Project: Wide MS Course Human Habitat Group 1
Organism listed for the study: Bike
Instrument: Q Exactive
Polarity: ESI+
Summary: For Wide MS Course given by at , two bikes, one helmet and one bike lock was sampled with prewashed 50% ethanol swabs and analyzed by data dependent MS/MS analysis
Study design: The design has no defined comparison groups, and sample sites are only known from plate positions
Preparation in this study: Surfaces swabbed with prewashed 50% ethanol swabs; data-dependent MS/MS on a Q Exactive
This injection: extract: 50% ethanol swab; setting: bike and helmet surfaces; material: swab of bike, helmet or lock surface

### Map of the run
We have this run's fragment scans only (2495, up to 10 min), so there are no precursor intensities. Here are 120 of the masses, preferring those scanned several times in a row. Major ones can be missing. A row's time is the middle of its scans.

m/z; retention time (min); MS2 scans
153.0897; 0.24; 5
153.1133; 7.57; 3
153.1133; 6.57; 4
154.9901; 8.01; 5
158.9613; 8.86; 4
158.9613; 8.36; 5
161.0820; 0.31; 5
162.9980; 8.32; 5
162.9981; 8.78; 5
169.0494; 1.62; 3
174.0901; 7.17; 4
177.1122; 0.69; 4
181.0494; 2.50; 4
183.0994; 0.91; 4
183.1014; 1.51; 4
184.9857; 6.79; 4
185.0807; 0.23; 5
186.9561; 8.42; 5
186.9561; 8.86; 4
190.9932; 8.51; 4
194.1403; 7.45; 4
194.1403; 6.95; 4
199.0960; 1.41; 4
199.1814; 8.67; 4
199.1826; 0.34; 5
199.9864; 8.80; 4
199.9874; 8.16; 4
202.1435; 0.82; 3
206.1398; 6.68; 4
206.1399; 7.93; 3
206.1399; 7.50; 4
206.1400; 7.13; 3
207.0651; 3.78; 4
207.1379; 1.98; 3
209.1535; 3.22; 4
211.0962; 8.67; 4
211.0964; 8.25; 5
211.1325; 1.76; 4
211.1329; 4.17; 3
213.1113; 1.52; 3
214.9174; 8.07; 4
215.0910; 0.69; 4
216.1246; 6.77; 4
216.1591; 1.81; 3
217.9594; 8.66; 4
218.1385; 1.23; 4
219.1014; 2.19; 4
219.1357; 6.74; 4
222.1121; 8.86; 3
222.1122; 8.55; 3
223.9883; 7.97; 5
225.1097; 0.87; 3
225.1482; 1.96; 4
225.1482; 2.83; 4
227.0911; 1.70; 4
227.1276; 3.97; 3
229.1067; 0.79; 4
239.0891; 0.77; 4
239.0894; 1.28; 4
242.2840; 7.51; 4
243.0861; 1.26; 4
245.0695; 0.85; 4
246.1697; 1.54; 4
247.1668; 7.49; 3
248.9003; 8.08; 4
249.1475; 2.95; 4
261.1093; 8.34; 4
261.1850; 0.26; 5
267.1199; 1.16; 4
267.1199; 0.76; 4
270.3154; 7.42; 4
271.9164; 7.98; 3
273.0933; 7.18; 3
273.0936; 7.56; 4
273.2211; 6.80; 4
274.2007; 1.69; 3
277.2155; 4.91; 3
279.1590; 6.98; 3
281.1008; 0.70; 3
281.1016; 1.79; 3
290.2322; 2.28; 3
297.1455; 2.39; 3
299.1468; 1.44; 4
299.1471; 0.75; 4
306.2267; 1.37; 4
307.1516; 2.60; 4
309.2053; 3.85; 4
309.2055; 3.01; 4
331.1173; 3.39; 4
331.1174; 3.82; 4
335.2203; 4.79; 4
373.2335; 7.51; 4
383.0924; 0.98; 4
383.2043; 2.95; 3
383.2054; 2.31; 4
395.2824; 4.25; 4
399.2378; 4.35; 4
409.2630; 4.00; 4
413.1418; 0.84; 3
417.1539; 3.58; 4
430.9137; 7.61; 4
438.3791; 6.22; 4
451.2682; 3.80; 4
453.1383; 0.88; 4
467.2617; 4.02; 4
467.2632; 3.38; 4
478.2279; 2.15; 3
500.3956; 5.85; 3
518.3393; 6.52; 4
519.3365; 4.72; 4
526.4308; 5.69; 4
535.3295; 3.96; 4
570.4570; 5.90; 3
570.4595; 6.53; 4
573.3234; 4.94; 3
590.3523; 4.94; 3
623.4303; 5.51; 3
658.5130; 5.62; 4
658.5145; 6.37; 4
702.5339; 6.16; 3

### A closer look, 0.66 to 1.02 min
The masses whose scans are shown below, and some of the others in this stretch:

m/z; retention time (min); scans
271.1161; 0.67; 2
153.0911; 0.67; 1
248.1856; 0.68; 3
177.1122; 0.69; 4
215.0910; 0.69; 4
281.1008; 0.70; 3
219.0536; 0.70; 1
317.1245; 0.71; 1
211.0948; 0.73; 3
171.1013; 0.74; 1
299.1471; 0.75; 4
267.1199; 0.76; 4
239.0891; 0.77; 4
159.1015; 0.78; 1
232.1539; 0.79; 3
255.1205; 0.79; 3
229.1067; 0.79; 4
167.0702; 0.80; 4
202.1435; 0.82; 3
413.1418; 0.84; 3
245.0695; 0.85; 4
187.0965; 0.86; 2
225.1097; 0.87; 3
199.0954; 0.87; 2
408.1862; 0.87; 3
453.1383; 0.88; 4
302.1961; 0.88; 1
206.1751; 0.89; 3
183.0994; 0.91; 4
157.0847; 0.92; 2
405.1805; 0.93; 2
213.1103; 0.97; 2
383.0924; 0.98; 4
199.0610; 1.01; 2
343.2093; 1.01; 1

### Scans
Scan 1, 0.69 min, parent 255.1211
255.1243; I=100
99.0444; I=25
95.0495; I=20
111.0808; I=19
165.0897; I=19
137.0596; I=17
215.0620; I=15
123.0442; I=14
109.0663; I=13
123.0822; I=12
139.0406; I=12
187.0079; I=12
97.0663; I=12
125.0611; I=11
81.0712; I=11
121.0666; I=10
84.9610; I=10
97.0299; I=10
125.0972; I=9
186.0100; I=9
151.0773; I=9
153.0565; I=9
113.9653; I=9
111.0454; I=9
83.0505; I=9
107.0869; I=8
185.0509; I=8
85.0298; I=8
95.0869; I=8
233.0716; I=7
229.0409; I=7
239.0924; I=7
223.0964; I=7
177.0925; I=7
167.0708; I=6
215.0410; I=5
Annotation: By mass alone: 123.0442 C7H7O2+, 111.0808 C7H11O+, 99.0444 C5H7O2+, 95.0495 C6H7O+.

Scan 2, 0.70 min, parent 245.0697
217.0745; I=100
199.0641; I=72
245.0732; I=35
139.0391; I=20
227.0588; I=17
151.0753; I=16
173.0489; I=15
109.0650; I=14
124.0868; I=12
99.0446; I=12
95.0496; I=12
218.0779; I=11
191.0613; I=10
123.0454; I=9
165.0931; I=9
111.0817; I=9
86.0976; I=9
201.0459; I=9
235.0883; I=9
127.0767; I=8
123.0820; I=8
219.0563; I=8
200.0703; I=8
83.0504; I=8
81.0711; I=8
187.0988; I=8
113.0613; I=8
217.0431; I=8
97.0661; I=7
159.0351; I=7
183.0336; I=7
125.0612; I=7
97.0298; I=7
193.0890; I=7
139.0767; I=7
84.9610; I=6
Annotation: Likely metal adduct ion. A better scan would help confirm this. (p = 0.83)

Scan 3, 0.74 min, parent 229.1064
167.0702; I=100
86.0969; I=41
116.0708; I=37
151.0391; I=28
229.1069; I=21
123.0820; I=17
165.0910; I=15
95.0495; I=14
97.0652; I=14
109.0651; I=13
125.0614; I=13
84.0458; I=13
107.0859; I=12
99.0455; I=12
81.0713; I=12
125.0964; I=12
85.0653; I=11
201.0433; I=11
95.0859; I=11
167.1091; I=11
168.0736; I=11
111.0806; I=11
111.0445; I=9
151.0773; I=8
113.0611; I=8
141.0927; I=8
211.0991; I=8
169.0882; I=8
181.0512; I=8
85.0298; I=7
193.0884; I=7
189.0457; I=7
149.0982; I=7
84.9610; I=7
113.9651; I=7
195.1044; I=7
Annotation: Neutral losses: CH2O2 + H2O to 165.0910, C5H8O4 to 97.0652. By mass alone: 111.0806 C7H11O+, 111.0445 C6H7O2+, 109.0651 C7H9O+, 107.0859 C8H11+, 97.0652 C6H9O+, 95.0859 C7H11+, 95.0495 C6H7O+, 86.0969 C5H12N+, 85.0653 C5H9O+. Commonly read as 86.0969 (leucine or isoleucine immonium), though other structures fit.

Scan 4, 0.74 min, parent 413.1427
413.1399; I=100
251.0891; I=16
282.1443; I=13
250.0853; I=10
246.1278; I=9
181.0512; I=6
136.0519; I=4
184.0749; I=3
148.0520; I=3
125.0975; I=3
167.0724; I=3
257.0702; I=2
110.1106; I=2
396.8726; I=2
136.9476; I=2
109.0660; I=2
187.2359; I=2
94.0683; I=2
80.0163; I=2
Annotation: The ion is C17H26NaO10+. A better scan would help confirm this.

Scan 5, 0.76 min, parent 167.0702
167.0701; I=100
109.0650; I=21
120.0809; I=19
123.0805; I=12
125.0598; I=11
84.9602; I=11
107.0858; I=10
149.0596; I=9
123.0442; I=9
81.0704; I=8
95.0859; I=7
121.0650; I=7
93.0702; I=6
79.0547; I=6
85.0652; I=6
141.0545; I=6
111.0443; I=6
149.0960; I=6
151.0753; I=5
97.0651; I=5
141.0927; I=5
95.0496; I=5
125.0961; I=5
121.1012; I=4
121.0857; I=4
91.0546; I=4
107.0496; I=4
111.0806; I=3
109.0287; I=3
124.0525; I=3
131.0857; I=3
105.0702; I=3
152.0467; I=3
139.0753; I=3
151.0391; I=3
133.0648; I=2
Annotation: Neutral losses: H2O to 149.0596, C2H2O to 125.0598, CH2O2 to 121.0650, C3H2O3 to 81.0704. By mass alone: 141.0545 C7H9O3+, 125.0598 C7H9O2+, 123.0442 C7H7O2+, 121.0650 C8H9O+, 111.0806 C7H11O+, 111.0443 C6H7O2+, 109.0650 C7H9O+, 109.0287 C6H5O2+, 107.0858 C8H11+, 107.0496 C7H7O+, 105.0702 C8H9+, 97.0651 C6H9O+, 95.0859 C7H11+, 95.0496 C6H7O+, 93.0702 C7H9+, 91.0546 C7H7+, 85.0652 C5H9O+, 81.0704 C6H9+, 79.0547 C6H7+. Commonly read as 91.0546 (benzyl or tropylium), though other structures fit.

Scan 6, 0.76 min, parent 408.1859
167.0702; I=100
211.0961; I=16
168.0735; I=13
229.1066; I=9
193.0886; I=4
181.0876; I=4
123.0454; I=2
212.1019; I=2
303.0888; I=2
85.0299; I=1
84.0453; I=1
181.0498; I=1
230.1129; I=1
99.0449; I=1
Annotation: Tentatively COc1cc(CC(O)CO)cc(OC)c1OC1OC(CO)C(O)C(O)C1O or a related isomer (C17H26O10, [M+NH4]+). (p = 0.53).
Peak assignments:
- 167.0702 C9H11O3+
- 211.0961 C11H15O4+
- 229.1066 C11H17O5+

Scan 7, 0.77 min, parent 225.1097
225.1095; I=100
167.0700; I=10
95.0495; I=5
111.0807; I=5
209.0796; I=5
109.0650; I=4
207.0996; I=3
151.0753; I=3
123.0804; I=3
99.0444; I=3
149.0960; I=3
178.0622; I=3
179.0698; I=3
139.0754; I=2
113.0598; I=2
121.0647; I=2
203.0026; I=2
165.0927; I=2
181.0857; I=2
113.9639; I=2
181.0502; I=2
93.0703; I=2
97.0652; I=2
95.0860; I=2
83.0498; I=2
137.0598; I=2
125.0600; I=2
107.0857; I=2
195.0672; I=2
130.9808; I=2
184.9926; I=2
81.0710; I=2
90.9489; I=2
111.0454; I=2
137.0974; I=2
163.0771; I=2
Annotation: C10H18NaO4+; most likely C10H18O4 as [M+Na]+. No structure assigned.

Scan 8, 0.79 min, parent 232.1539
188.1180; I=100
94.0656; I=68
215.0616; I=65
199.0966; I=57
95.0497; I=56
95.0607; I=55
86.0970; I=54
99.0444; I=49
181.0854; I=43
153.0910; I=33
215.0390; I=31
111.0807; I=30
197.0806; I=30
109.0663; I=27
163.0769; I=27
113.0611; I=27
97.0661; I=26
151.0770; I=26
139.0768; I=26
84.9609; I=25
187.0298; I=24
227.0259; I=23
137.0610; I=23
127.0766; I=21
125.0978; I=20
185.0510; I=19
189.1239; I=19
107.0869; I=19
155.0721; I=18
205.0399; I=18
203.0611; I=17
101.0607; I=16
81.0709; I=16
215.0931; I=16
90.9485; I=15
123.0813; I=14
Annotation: Ion formula probably C11H22NO4+. Some main peaks are unassigned, so the spectrum may be mixed.

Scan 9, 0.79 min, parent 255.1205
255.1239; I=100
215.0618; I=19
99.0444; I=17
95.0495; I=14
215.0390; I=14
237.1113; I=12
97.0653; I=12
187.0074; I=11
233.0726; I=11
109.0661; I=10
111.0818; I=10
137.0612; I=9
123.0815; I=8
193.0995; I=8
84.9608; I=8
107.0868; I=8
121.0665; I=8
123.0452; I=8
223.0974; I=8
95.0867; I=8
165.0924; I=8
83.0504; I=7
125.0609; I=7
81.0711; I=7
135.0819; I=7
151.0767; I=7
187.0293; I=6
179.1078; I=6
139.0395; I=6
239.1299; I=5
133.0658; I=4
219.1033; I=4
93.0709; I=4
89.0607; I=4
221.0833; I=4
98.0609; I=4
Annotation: Neutral losses: H2O to 237.1113. By mass alone: 99.0444 C5H7O2+, 97.0653 C6H9O+.

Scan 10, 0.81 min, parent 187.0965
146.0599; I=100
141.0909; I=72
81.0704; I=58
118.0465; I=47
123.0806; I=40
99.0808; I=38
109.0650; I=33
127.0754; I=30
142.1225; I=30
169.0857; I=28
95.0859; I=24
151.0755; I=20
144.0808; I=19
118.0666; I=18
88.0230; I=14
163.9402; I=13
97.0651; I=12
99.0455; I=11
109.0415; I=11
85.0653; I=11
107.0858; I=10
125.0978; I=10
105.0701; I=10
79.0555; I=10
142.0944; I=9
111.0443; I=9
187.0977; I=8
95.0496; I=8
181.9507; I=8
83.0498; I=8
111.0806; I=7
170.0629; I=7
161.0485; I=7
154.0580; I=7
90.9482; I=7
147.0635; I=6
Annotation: C9H15O4+; most likely C9H14O4 as [M+H]+. No structure assigned. (p = 0.82).
Peak assignments:
- 81.0704 C6H9+
- 83.0498 C5H7O+
- 85.0653 C5H9O+
- 95.0496 C6H7O+
- 95.0859 C7H11+
- 97.0651 C6H9O+
- 99.0808 C6H11O+
- 105.0701 C8H9+
- 107.0858 C8H11+
- 109.0650 C7H9O+
- 111.0443 C6H7O2+
- 111.0806 C7H11O+
- 127.0754 C7H11O2+
- 141.0909 C8H13O2+
- 151.0755 C9H11O2+
- 169.0857 C9H13O3+
- 187.0977 C9H15O4+ precursor

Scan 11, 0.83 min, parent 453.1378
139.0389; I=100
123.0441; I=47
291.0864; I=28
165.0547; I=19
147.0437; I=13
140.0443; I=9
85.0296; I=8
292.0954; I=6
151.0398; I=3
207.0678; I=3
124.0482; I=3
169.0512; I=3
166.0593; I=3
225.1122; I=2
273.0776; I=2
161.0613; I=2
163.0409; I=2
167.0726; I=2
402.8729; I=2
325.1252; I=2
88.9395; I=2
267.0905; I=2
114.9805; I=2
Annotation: Tentatively Catechin 7-O-glucopyranoside, OCC1OC(Oc2cc(O)c3c(c2)OC(c2ccc(O)c(O)c2)C(O)C3)C(O)C(O)C1O or a related isomer (C21H24O11, [M+H]+). (p = 0.50).
Peak assignments:
- 123.0441 C7H7O2+
- 139.0389 C7H7O3+
- 147.0437 C9H7O2+
- 165.0547 C9H9O3+
- 291.0864 C15H15O6+

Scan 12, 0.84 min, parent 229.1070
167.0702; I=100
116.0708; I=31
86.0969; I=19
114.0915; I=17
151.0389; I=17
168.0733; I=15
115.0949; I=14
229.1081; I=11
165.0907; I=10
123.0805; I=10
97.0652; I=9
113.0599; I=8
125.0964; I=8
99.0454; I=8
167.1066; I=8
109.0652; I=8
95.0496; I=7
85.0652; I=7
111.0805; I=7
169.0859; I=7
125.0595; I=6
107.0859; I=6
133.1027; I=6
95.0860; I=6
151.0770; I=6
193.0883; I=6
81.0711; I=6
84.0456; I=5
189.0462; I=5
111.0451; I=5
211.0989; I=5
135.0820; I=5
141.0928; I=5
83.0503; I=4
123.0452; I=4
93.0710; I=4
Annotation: By mass alone: 125.0595 C7H9O2+, 113.0599 C6H9O2+, 111.0805 C7H11O+, 109.0652 C7H9O+, 107.0859 C8H11+, 97.0652 C6H9O+, 95.0860 C7H11+, 95.0496 C6H7O+, 86.0969 C5H12N+, 85.0652 C5H9O+. Commonly read as 86.0969 (leucine or isoleucine immonium), though other structures fit.

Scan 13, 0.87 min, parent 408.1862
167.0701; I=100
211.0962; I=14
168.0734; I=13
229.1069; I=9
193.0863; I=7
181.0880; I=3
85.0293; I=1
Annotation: Tentatively COc1cc(CC(O)CO)cc(OC)c1OC1OC(CO)C(O)C(O)C1O or a related isomer (C17H26O10, [M+NH4]+). (p = 0.53).
Peak assignments:
- 167.0701 C9H11O3+
- 193.0863 C11H13O3+
- 211.0962 C11H15O4+
- 229.1069 C11H17O5+

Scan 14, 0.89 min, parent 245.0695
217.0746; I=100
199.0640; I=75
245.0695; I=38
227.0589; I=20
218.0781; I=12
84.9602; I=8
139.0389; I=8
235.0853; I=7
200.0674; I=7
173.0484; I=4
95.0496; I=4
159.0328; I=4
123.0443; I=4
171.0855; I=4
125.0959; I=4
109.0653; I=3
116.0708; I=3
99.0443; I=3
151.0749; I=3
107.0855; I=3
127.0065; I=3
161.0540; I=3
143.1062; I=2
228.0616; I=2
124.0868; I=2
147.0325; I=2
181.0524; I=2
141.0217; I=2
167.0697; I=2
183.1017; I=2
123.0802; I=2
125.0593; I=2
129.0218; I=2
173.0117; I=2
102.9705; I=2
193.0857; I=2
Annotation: Likely metal adduct ion. (p = 0.85)

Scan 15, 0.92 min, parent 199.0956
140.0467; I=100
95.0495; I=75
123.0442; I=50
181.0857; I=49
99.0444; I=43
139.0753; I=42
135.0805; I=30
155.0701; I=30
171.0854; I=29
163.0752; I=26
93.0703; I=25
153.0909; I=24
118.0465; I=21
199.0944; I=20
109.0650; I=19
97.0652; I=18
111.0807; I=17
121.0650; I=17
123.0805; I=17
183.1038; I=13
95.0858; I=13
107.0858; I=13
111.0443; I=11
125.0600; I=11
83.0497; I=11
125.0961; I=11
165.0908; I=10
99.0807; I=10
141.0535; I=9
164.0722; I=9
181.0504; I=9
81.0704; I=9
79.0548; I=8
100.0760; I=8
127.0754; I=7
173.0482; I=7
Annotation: C10H15O4+; most likely C10H14O4 as [M+H]+. No structure assigned. A better scan would help confirm this. (p = 0.88).
Peak assignments:
- 79.0548 C6H7+
- 81.0704 C6H9+
- 83.0497 C5H7O+
- 93.0703 C7H9+
- 95.0495 C6H7O+
- 95.0858 C7H11+
- 97.0652 C6H9O+
- 99.0444 C5H7O2+
- 99.0807 C6H11O+
- 107.0858 C8H11+
- 109.0650 C7H9O+
- 111.0443 C6H7O2+
- 111.0807 C7H11O+
- 121.0650 C8H9O+
- 123.0442 C7H7O2+
- 125.0600 C7H9O2+
- 127.0754 C7H11O2+
- 139.0753 C8H11O2+
- 140.0467 C7H8O3+•
- 155.0701 C8H11O3+
- 163.0752 C10H11O2+
- 181.0857 C10H13O3+
- 199.0944 C10H15O4+ precursor

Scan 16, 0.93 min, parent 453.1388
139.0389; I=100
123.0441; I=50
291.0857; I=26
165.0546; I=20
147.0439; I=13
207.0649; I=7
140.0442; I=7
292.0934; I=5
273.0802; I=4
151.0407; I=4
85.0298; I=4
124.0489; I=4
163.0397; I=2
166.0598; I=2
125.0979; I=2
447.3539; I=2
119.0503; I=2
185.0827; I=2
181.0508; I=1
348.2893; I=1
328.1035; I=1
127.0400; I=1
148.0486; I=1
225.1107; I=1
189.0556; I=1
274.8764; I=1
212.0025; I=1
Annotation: Tentatively Catechin 7-O-glucopyranoside, OCC1OC(Oc2cc(O)c3c(c2)OC(c2ccc(O)c(O)c2)C(O)C3)C(O)C(O)C1O or a related isomer (C21H24O11, [M+H]+). (p = 0.50). Class: Flavonoids.
Peak assignments:
- 123.0441 C7H7O2+
- 139.0389 C7H7O3+
- 147.0439 C9H7O2+
- 165.0546 C9H9O3+
- 207.0649 C11H11O4+
- 291.0857 C15H15O6+

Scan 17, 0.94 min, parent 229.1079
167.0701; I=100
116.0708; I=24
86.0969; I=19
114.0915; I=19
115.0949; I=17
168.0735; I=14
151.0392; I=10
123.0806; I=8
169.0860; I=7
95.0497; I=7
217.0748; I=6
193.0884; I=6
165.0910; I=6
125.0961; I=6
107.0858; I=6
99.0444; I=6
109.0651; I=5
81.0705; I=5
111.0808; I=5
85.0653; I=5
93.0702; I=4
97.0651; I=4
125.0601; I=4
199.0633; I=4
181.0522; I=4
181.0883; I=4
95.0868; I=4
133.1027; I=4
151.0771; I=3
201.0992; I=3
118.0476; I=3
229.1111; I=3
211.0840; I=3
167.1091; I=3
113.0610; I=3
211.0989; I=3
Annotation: By mass alone: 169.0860 C9H13O3+, 109.0651 C7H9O+, 107.0858 C8H11+, 99.0444 C5H7O2+, 95.0497 C6H7O+, 86.0969 C5H12N+, 81.0705 C6H9+. Commonly read as 86.0969 (leucine or isoleucine immonium), though other structures fit.

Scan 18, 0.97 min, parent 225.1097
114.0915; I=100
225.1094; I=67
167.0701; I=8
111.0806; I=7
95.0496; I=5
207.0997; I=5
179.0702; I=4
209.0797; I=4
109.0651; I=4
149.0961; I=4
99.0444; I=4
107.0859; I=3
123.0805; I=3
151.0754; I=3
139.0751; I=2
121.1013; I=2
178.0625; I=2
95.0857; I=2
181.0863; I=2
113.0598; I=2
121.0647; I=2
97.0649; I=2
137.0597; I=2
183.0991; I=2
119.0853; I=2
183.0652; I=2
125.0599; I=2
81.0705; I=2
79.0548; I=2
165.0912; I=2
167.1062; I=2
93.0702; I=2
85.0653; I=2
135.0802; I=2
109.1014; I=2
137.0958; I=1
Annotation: Ion formula probably C10H18NaO4+. Some main peaks are unassigned, so the spectrum may be mixed.

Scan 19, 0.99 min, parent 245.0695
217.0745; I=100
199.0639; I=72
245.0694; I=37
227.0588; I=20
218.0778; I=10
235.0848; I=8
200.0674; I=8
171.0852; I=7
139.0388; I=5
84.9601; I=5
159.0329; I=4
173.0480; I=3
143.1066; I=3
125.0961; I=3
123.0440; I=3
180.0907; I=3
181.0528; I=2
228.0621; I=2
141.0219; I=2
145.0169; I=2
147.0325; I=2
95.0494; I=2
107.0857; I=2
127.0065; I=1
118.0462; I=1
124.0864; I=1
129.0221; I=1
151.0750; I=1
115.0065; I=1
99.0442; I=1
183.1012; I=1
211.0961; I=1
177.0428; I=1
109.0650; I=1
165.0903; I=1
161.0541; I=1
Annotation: Likely metal adduct ion. (p = 0.85)

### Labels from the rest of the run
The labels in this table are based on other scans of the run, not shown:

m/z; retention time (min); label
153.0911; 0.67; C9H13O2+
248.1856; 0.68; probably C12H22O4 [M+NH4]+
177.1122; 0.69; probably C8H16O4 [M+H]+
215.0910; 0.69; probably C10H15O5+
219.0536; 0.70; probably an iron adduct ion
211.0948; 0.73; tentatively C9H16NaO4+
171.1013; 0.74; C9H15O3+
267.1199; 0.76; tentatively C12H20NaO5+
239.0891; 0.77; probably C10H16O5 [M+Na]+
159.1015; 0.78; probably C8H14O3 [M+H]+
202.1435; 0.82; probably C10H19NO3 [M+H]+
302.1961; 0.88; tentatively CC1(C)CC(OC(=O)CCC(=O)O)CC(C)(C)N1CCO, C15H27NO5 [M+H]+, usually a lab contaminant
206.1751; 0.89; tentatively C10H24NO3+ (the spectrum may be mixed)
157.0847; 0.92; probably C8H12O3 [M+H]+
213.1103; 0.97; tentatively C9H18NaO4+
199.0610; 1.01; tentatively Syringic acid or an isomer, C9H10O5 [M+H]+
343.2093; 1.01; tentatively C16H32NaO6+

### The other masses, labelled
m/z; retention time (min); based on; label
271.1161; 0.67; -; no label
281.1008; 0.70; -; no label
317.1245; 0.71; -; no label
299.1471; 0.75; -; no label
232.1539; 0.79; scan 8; tentatively C11H22NO4+ (the spectrum may be mixed)
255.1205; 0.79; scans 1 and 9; no label
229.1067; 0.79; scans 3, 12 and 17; no label
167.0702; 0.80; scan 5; no label
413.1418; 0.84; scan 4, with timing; probably [M+Na]+ of the molecule that gives 408.1862 (tentatively COc1cc(CC(O)CO)cc(OC)c1OC1OC(CO)C(O)C(O)C1O or an isomer)
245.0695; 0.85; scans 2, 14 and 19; probably a metal adduct ion
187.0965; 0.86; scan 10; probably C9H14O4 [M+H]+
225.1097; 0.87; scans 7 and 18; probably C10H18O4 [M+Na]+
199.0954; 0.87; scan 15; probably C10H14O4 [M+H]+
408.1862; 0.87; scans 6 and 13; tentatively COc1cc(CC(O)CO)cc(OC)c1OC1OC(CO)C(O)C(O)C1O or an isomer, C17H26O10 [M+NH4]+
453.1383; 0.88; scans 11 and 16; tentatively Catechin 7-O-glucopyranoside or an isomer, C21H24O11 [M+H]+
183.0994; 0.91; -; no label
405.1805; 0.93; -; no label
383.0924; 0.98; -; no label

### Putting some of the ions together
- At 0.87 min, 2 masses probably come from one molecule, tentatively COc1cc(CC(O)CO)cc(OC)c1OC1OC(CO)C(O)C(O)C1O or an isomer (C17H26O10): 408.1862 [M+NH4]+ and 413.1418 [M+Na]+.